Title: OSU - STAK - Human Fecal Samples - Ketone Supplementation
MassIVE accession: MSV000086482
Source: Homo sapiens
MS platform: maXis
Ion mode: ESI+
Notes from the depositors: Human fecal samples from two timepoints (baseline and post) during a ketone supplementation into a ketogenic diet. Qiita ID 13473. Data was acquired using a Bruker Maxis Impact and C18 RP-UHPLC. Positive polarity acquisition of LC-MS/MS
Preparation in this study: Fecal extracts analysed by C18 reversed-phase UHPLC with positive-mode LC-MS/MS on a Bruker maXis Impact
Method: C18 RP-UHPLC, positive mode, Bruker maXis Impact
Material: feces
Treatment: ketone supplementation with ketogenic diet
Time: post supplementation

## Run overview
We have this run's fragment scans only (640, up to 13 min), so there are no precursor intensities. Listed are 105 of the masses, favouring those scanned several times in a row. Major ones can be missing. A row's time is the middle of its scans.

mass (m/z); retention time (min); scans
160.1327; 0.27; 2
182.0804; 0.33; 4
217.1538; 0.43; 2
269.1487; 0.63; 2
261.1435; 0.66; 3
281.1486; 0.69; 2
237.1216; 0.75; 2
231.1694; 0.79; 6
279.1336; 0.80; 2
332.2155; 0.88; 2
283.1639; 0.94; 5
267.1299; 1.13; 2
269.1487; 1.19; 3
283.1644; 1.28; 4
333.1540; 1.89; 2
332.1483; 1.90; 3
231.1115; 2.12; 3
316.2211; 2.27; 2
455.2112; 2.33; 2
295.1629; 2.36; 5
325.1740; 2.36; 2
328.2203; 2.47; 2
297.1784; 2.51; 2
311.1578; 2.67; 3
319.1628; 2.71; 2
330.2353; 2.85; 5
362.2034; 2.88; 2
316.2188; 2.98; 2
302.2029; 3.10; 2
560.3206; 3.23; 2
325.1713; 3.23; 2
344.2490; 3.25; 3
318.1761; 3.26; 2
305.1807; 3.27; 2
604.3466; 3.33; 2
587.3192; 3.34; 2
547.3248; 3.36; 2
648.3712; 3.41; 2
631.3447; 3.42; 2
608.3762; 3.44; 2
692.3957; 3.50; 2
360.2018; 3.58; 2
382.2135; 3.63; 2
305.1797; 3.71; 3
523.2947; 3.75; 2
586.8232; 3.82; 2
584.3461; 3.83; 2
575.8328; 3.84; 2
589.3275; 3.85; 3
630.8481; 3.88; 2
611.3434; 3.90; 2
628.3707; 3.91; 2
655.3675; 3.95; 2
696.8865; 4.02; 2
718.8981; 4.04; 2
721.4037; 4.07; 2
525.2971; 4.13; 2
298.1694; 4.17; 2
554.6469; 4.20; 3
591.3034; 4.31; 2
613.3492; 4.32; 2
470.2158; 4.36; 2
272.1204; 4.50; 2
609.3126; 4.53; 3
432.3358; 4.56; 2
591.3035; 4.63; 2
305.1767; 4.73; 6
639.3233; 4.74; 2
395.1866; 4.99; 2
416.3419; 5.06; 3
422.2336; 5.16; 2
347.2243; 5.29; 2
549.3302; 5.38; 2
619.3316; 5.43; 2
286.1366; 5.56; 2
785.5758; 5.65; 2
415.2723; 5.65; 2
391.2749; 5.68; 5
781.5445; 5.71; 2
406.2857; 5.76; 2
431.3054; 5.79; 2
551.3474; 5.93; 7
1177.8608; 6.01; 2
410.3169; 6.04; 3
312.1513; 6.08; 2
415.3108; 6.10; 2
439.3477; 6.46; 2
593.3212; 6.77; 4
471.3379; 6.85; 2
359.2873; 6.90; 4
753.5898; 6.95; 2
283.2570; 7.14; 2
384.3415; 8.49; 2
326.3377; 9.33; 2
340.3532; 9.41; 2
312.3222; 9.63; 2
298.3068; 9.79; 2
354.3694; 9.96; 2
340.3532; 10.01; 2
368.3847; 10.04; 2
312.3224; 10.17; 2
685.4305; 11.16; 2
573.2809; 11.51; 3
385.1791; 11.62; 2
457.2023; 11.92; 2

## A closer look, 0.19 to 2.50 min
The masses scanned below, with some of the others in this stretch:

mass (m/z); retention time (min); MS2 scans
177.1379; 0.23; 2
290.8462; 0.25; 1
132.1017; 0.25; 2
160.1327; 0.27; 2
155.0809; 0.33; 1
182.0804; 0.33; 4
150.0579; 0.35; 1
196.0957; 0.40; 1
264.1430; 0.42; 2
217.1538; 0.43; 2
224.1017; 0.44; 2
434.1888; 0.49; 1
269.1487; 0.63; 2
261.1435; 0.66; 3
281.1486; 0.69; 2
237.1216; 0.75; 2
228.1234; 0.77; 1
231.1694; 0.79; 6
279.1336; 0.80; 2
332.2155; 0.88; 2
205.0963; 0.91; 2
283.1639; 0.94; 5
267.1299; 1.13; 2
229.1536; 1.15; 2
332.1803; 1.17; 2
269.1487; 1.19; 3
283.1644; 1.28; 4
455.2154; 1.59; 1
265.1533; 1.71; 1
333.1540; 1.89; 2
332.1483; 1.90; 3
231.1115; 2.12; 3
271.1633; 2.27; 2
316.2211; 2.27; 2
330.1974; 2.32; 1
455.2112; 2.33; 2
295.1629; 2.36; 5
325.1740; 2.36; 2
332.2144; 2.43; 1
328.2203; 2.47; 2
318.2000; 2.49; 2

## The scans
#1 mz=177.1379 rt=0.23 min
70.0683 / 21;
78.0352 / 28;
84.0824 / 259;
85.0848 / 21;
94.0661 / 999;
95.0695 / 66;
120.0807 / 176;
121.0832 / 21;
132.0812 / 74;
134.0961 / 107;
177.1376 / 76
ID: C11H17N2+; most likely C11H16N2 as [M+H]+. No structure assigned. Estimated probability 0.84.
Peak assignments: m/z 94.0661 C6H8N+ (loss of C5H9N); m/z 120.0807 C8H10N+ (loss of C3H7N); m/z 132.0812 C9H10N+ (loss of C2H7N); m/z 134.0961 C9H12N+ (loss of C2H5N); m/z 177.1376 precursor

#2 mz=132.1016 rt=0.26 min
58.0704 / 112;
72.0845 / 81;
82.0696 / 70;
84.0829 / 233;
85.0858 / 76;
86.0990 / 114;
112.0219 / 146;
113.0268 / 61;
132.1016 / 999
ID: Best ion formula, uncertain: C6H14NO2+. A better scan would help confirm this.

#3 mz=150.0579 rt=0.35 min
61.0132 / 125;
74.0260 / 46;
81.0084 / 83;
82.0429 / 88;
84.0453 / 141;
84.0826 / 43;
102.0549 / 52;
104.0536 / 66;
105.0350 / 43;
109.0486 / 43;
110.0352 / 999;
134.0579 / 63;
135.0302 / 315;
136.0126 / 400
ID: Best ion formula, uncertain: C5H12NO2S+. Some main peaks are unassigned, so the spectrum may be mixed.

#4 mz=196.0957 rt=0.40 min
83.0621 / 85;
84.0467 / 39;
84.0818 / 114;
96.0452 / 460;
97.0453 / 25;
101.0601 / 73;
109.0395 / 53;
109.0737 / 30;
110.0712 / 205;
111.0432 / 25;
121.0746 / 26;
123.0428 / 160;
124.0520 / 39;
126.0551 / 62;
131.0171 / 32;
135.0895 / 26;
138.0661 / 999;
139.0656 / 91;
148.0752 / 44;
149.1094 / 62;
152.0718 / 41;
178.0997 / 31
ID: C10H14NO3+; most likely C10H13NO3 as [M+H]+. No structure assigned. A better scan would help confirm this. Estimated probability 0.83.
Peak assignments: m/z 84.0818 C5H10N+; m/z 96.0452 C5H6NO+; m/z 101.0601 C5H9O2+ (loss of C5H5NO); m/z 123.0428 C7H7O2+ (loss of C3H7NO); m/z 126.0551 C6H8NO2+ (loss of C4H6O); m/z 148.0752 C9H10NO+ (loss of CH4O2); m/z 152.0718 C8H10NO2+ (loss of C2H4O)

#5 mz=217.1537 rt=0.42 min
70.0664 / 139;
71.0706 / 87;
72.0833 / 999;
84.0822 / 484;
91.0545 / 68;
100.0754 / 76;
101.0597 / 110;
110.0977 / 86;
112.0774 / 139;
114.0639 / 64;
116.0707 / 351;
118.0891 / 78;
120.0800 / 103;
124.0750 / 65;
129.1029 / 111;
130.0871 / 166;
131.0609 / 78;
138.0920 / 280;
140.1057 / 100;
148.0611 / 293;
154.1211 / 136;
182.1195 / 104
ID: C10H21N2O3+; most likely C10H20N2O3 as [M+H]+. No structure assigned. Estimated probability 0.76. Class: Carboxylic acids and derivatives.
Peak assignments: m/z 70.0664 C4H8N+; m/z 84.0822 C5H10N+; m/z 91.0545 C7H7+; m/z 100.0754 C5H10NO+; m/z 101.0597 C5H9O2+; m/z 110.0977 C7H12N+; m/z 116.0707 C5H10NO2+; m/z 120.0800 C8H10N+; m/z 124.0750 C7H10NO+; m/z 129.1029 C6H13N2O+ (loss of C4H8O2); m/z 130.0871 C6H12NO2+ (loss of C4H9NO); m/z 138.0920 C8H12NO+; m/z 140.1057 C8H14NO+ (loss of C2H7NO2); m/z 154.1211 C9H16NO+ (loss of CH5NO2)

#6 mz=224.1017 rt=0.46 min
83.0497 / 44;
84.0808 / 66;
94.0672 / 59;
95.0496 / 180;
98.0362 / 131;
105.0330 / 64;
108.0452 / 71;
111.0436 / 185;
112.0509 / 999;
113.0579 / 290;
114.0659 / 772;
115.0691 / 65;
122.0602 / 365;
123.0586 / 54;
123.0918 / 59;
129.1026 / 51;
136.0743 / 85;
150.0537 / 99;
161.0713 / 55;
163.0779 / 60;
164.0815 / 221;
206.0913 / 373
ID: C10H14N3O3+; most likely C10H13N3O3 as [M+H]+. No structure assigned. Estimated probability 0.74.
Ranked candidates for C10H13N3O3 [M+H]+: CN1C(N)=NC(=O)C1Cc1ccc(CO)o1 (in silico) (0.11); none of these (0.89)
Peak assignments: m/z 83.0497 C5H7O+; m/z 84.0808 C5H10N+; m/z 95.0496 C6H7O+; m/z 105.0330 C7H5O+; m/z 108.0452 C6H6NO+; m/z 111.0436 C6H7O2+; m/z 112.0509 C4H6N3O+; m/z 114.0659 C4H8N3O+; m/z 122.0602 C7H8NO+; m/z 123.0918 C7H11N2+; m/z 136.0743 C8H10NO+ (loss of C2H4N2O2); m/z 150.0537 C8H8NO2+ (loss of C2H6N2O); m/z 161.0713 C9H9N2O+ (loss of CH5NO2); m/z 164.0815 C8H10N3O+ (loss of C2H4O2); m/z 206.0913 C10H12N3O2+ (loss of H2O)

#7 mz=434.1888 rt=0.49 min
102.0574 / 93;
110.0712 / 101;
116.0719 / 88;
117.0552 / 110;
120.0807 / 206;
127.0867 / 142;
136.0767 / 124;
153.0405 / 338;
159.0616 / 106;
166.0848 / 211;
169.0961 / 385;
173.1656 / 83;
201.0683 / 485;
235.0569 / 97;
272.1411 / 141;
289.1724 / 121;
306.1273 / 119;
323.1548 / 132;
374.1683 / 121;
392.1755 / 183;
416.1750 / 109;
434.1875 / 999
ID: C17H32N5O4S2+; most likely C17H31N5O4S2 as [M+H]+. No structure assigned. A better scan would help confirm this. Estimated probability 0.80.
Peak assignments: m/z 110.0712 C5H8N3+; m/z 116.0719 C5H10NO2+; m/z 117.0552 C5H9O3+; m/z 120.0807 C8H10N+; m/z 127.0867 C6H11N2O+; m/z 136.0767 C8H10NO+; m/z 169.0961 C8H13N2O2+; m/z 173.1656 C9H21N2O+; m/z 374.1683 C15H28N5O2S2+ (loss of C2H4O2); m/z 392.1755 C15H30N5O3S2+ (loss of C2H2O); m/z 416.1750 C17H30N5O3S2+ (loss of H2O); m/z 434.1875 precursor

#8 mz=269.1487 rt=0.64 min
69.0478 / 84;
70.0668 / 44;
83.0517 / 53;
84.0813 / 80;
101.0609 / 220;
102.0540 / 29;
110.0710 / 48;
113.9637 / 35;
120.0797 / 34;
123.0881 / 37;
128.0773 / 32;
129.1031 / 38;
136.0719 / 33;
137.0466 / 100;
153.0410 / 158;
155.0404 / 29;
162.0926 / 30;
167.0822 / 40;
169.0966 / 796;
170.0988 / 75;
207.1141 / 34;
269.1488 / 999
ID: Ranked ion formulas (unconfirmed): C13H21N2O4+ 0.31. Small ions: 101.0609 C5H9O2+, 84.0813 C5H10N+.

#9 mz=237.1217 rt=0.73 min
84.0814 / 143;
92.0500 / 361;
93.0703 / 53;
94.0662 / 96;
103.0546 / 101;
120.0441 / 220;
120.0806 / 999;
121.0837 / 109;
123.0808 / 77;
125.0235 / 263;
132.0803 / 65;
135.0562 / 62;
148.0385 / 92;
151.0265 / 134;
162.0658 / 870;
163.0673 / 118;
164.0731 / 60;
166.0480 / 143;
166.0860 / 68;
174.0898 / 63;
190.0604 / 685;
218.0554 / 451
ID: C12H17N2O3+; most likely C12H16N2O3 as [M+H]+. No structure assigned. A better scan would help confirm this. Estimated probability 0.76.
Peak assignments: m/z 84.0814 C5H10N+; m/z 92.0500 C6H6N+; m/z 93.0703 C7H9+; m/z 94.0662 C6H8N+; m/z 103.0546 C8H7+; m/z 120.0441 C7H6NO+; m/z 120.0806 C8H10N+; m/z 123.0808 C8H11O+; m/z 125.0235 C6H5O3+; m/z 132.0803 C9H10N+; m/z 135.0562 C7H7N2O+; m/z 148.0385 C8H6NO2+ (loss of C4H11NO); m/z 166.0480 C8H8NO3+ (loss of C4H9N); m/z 166.0860 C9H12NO2+ (loss of C3H5NO); m/z 174.0898 C11H12NO+ (loss of CH5NO2)

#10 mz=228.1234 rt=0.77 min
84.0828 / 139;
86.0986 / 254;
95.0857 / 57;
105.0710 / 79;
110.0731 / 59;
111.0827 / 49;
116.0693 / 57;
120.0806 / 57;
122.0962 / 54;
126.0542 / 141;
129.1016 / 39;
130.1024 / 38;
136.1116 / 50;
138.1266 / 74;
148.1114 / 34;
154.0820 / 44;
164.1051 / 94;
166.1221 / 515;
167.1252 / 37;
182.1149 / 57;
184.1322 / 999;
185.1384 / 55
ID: C11H18NO4+; most likely C11H17NO4 as [M+H]+. No structure assigned. Estimated probability 0.76.
Peak assignments: m/z 95.0857 C7H11+; m/z 105.0710 C8H9+; m/z 116.0693 C5H10NO2+; m/z 120.0806 C8H10N+; m/z 122.0962 C8H12N+; m/z 126.0542 C6H8NO2+; m/z 136.1116 C9H14N+ (loss of C2H4O4); m/z 138.1266 C9H16N+ (loss of C2H2O4); m/z 164.1051 C10H14NO+ (loss of CH2O2 + H2O); m/z 166.1221 C10H16NO+ (loss of CH2O3); m/z 184.1322 C10H18NO2+ (loss of CO2)

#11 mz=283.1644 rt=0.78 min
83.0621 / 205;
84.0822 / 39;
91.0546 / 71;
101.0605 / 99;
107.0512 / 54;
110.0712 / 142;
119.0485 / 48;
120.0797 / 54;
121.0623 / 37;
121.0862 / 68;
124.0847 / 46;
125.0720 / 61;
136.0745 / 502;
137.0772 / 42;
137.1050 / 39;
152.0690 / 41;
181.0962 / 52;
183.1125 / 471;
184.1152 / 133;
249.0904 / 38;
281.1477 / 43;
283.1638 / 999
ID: Best ion formula, uncertain: C14H23N2O4+. Estimated probability 0.69. Class: Carboxylic acids and derivatives.
Peak assignments: m/z 84.0822 C5H10N+; m/z 91.0546 C7H7+; m/z 101.0605 C5H9O2+; m/z 119.0485 C8H7O+; m/z 120.0797 C8H10N+; m/z 121.0862 C5H13O3+; m/z 125.0720 C6H9N2O+; m/z 136.0745 C8H10NO+; m/z 152.0690 C8H10NO2+; m/z 181.0962 C9H13N2O2+; m/z 183.1125 C9H15N2O2+; m/z 283.1638 precursor

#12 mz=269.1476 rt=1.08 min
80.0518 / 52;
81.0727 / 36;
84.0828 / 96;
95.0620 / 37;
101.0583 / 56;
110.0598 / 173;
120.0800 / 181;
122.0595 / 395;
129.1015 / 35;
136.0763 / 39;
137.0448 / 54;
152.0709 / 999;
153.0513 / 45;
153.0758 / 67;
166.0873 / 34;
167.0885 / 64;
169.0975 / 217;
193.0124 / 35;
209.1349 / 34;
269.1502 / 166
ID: Ranked ion formulas (unconfirmed): C13H21N2O4+ 0.19.

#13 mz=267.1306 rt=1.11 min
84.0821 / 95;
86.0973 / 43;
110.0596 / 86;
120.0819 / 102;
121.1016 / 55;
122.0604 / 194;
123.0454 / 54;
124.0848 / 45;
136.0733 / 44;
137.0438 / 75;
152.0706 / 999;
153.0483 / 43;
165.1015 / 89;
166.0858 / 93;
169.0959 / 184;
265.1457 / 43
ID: Small ions: 84.0821 C5H10N+.

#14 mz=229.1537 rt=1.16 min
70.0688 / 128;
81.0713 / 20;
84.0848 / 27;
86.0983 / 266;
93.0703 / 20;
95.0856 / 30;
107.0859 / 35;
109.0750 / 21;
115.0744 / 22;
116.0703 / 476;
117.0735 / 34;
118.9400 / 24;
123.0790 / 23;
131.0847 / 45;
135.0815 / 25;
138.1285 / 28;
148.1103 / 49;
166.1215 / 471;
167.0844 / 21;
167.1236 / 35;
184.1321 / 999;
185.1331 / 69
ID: C11H21N2O3+; most likely C11H20N2O3 as [M+H]+. No structure assigned. Estimated probability 0.86. Class: Carboxylic acids and derivatives.
Peak assignments: m/z 116.0703 C5H10NO2+; m/z 131.0847 C10H11+; m/z 148.1103 C10H14N+; m/z 166.1215 C10H16NO+ (loss of CH5NO2); m/z 184.1321 C10H18NO2+ (loss of CH3NO)

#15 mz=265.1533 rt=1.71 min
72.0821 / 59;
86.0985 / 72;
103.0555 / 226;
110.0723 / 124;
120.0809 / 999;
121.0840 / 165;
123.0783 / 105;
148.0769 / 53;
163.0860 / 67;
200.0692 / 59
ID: C14H21N2O3+; most likely C14H20N2O3 as [M+H]+. No structure assigned. Estimated probability 0.93. Class: Carboxylic acids and derivatives.
Ranked candidates for C14H20N2O3 [M+H]+: Valylphenylalanine, CC(C)C(N)C(=O)NC(Cc1ccccc1)C(=O)O (0.10); none of these (0.90)
Peak assignments: m/z 72.0821 C4H10N+; m/z 103.0555 C8H7+; m/z 120.0809 C8H10N+; m/z 148.0769 C9H10NO+; m/z 163.0860 C9H11N2O+

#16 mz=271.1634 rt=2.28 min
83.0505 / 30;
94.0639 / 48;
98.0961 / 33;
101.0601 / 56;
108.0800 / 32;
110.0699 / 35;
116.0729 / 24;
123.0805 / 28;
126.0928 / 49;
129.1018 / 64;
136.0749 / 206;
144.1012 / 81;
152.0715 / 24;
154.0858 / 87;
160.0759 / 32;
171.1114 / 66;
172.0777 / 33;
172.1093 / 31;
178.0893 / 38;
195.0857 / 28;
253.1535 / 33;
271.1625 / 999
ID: C13H23N2O4+; most likely C13H22N2O4 as [M+H]+. No structure assigned. A better scan would help confirm this. Estimated probability 0.72.
Peak assignments: m/z 83.0505 C5H7O+; m/z 94.0639 C6H8N+; m/z 98.0961 C6H12N+; m/z 101.0601 C5H9O2+; m/z 108.0800 C7H10N+; m/z 123.0805 C8H11O+; m/z 129.1018 C6H13N2O+; m/z 136.0749 C8H10NO+; m/z 144.1012 C7H14NO2+; m/z 152.0715 C8H10NO2+; m/z 154.0858 C8H12NO2+; m/z 160.0759 C10H10NO+; m/z 171.1114 C8H15N2O2+; m/z 253.1535 C13H21N2O3+ (loss of H2O); m/z 271.1625 precursor

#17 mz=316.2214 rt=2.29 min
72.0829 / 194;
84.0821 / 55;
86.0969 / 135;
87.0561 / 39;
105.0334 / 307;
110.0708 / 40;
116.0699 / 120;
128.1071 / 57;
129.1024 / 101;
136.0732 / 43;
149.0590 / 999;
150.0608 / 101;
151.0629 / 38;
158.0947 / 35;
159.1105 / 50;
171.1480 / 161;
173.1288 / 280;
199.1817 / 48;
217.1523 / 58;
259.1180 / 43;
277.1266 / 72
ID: Small ions: 116.0699 C5H10NO2+, 86.0969 C5H12N+, 84.0821 C5H10N+.

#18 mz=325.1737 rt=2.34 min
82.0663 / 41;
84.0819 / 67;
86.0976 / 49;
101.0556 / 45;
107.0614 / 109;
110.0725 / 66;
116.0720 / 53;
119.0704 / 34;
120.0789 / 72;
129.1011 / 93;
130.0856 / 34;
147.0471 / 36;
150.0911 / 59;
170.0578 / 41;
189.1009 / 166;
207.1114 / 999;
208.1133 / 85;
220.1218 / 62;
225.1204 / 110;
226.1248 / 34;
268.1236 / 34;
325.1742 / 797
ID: Best ion formula, uncertain: C16H25N2O5+. A better scan would help confirm this. Estimated probability 0.64.
Peak assignments: m/z 82.0663 C5H8N+; m/z 84.0819 C5H10N+; m/z 86.0976 C5H12N+; m/z 107.0614 C6H7N2+; m/z 116.0720 C5H10NO2+; m/z 120.0789 C8H10N+; m/z 129.1011 C6H13N2O+; m/z 150.0911 C9H12NO+; m/z 189.1009 C11H13N2O+; m/z 207.1114 C11H15N2O2+; m/z 325.1742 precursor

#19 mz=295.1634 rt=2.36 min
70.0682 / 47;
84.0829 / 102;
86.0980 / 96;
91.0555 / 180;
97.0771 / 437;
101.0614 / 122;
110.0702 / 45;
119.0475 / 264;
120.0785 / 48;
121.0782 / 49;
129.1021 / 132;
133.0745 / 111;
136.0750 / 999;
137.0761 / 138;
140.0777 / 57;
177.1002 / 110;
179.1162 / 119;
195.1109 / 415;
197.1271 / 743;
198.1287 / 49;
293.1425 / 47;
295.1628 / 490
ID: Composition C15H23N2O4+; not identified further. A better scan would help confirm this. Estimated probability 0.94.
Peak assignments: m/z 91.0555 C7H7+; m/z 97.0771 C5H9N2+; m/z 119.0475 C8H7O+; m/z 129.1021 C6H13N2O+; m/z 133.0745 C8H9N2+; m/z 136.0750 C8H10NO+; m/z 177.1002 C10H13N2O+; m/z 179.1162 C10H15N2O+; m/z 195.1109 C10H15N2O2+; m/z 197.1271 C10H17N2O2+ (loss of C5H6O2); m/z 295.1628 precursor

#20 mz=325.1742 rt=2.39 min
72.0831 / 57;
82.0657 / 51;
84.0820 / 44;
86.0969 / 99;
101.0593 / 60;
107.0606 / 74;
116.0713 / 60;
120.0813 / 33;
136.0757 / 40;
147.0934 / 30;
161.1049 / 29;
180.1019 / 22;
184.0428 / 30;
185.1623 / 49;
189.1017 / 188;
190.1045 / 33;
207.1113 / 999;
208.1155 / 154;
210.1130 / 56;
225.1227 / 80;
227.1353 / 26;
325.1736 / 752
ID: Best ion formula, uncertain: C16H25N2O5+. A better scan would help confirm this. Estimated probability 0.71.
Peak assignments: m/z 82.0657 C5H8N+; m/z 84.0820 C5H10N+; m/z 86.0969 C5H12N+; m/z 101.0593 C5H9O2+; m/z 107.0606 C6H7N2+; m/z 116.0713 C5H10NO2+; m/z 189.1017 C11H13N2O+; m/z 207.1113 C11H15N2O2+; m/z 210.1130 C11H16NO3+; m/z 225.1227 C11H17N2O3+; m/z 325.1736 precursor

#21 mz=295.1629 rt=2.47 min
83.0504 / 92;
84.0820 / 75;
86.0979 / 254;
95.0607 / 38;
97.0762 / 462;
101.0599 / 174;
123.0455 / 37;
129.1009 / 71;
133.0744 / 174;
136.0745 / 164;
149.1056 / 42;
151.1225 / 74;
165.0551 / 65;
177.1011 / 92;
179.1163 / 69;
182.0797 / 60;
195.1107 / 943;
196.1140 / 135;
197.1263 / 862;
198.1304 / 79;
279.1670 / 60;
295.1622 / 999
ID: Composition C15H23N2O4+; not identified further. A better scan would help confirm this. Estimated probability 0.97.
Peak assignments: m/z 83.0504 C5H7O+; m/z 84.0820 C5H10N+; m/z 86.0979 C5H12N+; m/z 95.0607 C5H7N2+; m/z 97.0762 C5H9N2+; m/z 101.0599 C5H9O2+; m/z 129.1009 C6H13N2O+; m/z 133.0744 C8H9N2+; m/z 136.0745 C8H10NO+; m/z 149.1056 C9H13N2+; m/z 151.1225 C9H15N2+; m/z 165.0551 C9H9O3+; m/z 177.1011 C10H13N2O+; m/z 179.1163 C10H15N2O+; m/z 182.0797 C9H12NO3+; m/z 195.1107 C10H15N2O2+; m/z 197.1263 C10H17N2O2+ (loss of C5H6O2); m/z 295.1622 precursor

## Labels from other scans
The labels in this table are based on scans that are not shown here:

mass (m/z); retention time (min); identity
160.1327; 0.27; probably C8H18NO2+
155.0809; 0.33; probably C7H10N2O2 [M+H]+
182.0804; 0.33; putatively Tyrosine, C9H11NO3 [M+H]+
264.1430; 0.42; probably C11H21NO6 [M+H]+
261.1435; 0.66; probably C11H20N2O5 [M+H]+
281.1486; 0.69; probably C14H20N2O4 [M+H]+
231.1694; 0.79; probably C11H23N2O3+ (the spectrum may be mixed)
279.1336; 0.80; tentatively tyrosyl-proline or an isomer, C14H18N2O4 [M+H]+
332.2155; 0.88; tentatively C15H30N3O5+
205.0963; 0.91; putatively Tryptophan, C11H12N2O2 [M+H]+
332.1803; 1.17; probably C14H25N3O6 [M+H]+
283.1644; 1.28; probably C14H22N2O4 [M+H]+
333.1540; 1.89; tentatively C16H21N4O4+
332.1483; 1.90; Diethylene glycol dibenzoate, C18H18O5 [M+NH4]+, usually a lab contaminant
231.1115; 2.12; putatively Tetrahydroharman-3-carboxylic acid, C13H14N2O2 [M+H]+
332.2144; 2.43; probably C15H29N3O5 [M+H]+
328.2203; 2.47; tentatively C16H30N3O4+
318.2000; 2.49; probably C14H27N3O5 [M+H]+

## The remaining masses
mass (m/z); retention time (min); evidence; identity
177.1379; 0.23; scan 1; probably C11H16N2 [M+H]+
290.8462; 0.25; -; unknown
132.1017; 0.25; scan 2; tentatively C6H14NO2+
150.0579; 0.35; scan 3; tentatively C5H12NO2S+ (the spectrum may be mixed)
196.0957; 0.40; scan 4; probably C10H13NO3 [M+H]+
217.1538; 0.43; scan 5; probably C10H20N2O3 [M+H]+
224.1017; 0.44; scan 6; probably C10H13N3O3 [M+H]+
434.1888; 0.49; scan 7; probably C17H31N5O4S2 [M+H]+
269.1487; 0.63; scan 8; unknown
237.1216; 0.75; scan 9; probably C12H16N2O3 [M+H]+
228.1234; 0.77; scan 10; probably C11H17NO4 [M+H]+
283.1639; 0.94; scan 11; tentatively C14H23N2O4+
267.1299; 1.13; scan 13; unknown
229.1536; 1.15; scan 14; probably C11H20N2O3 [M+H]+
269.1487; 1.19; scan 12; unknown
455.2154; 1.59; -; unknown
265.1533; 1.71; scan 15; probably C14H20N2O3 [M+H]+
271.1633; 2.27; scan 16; probably C13H22N2O4 [M+H]+
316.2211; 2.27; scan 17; unknown
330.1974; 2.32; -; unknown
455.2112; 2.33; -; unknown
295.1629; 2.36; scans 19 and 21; probably C15H23N2O4+
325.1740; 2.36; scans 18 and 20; tentatively C16H25N2O5+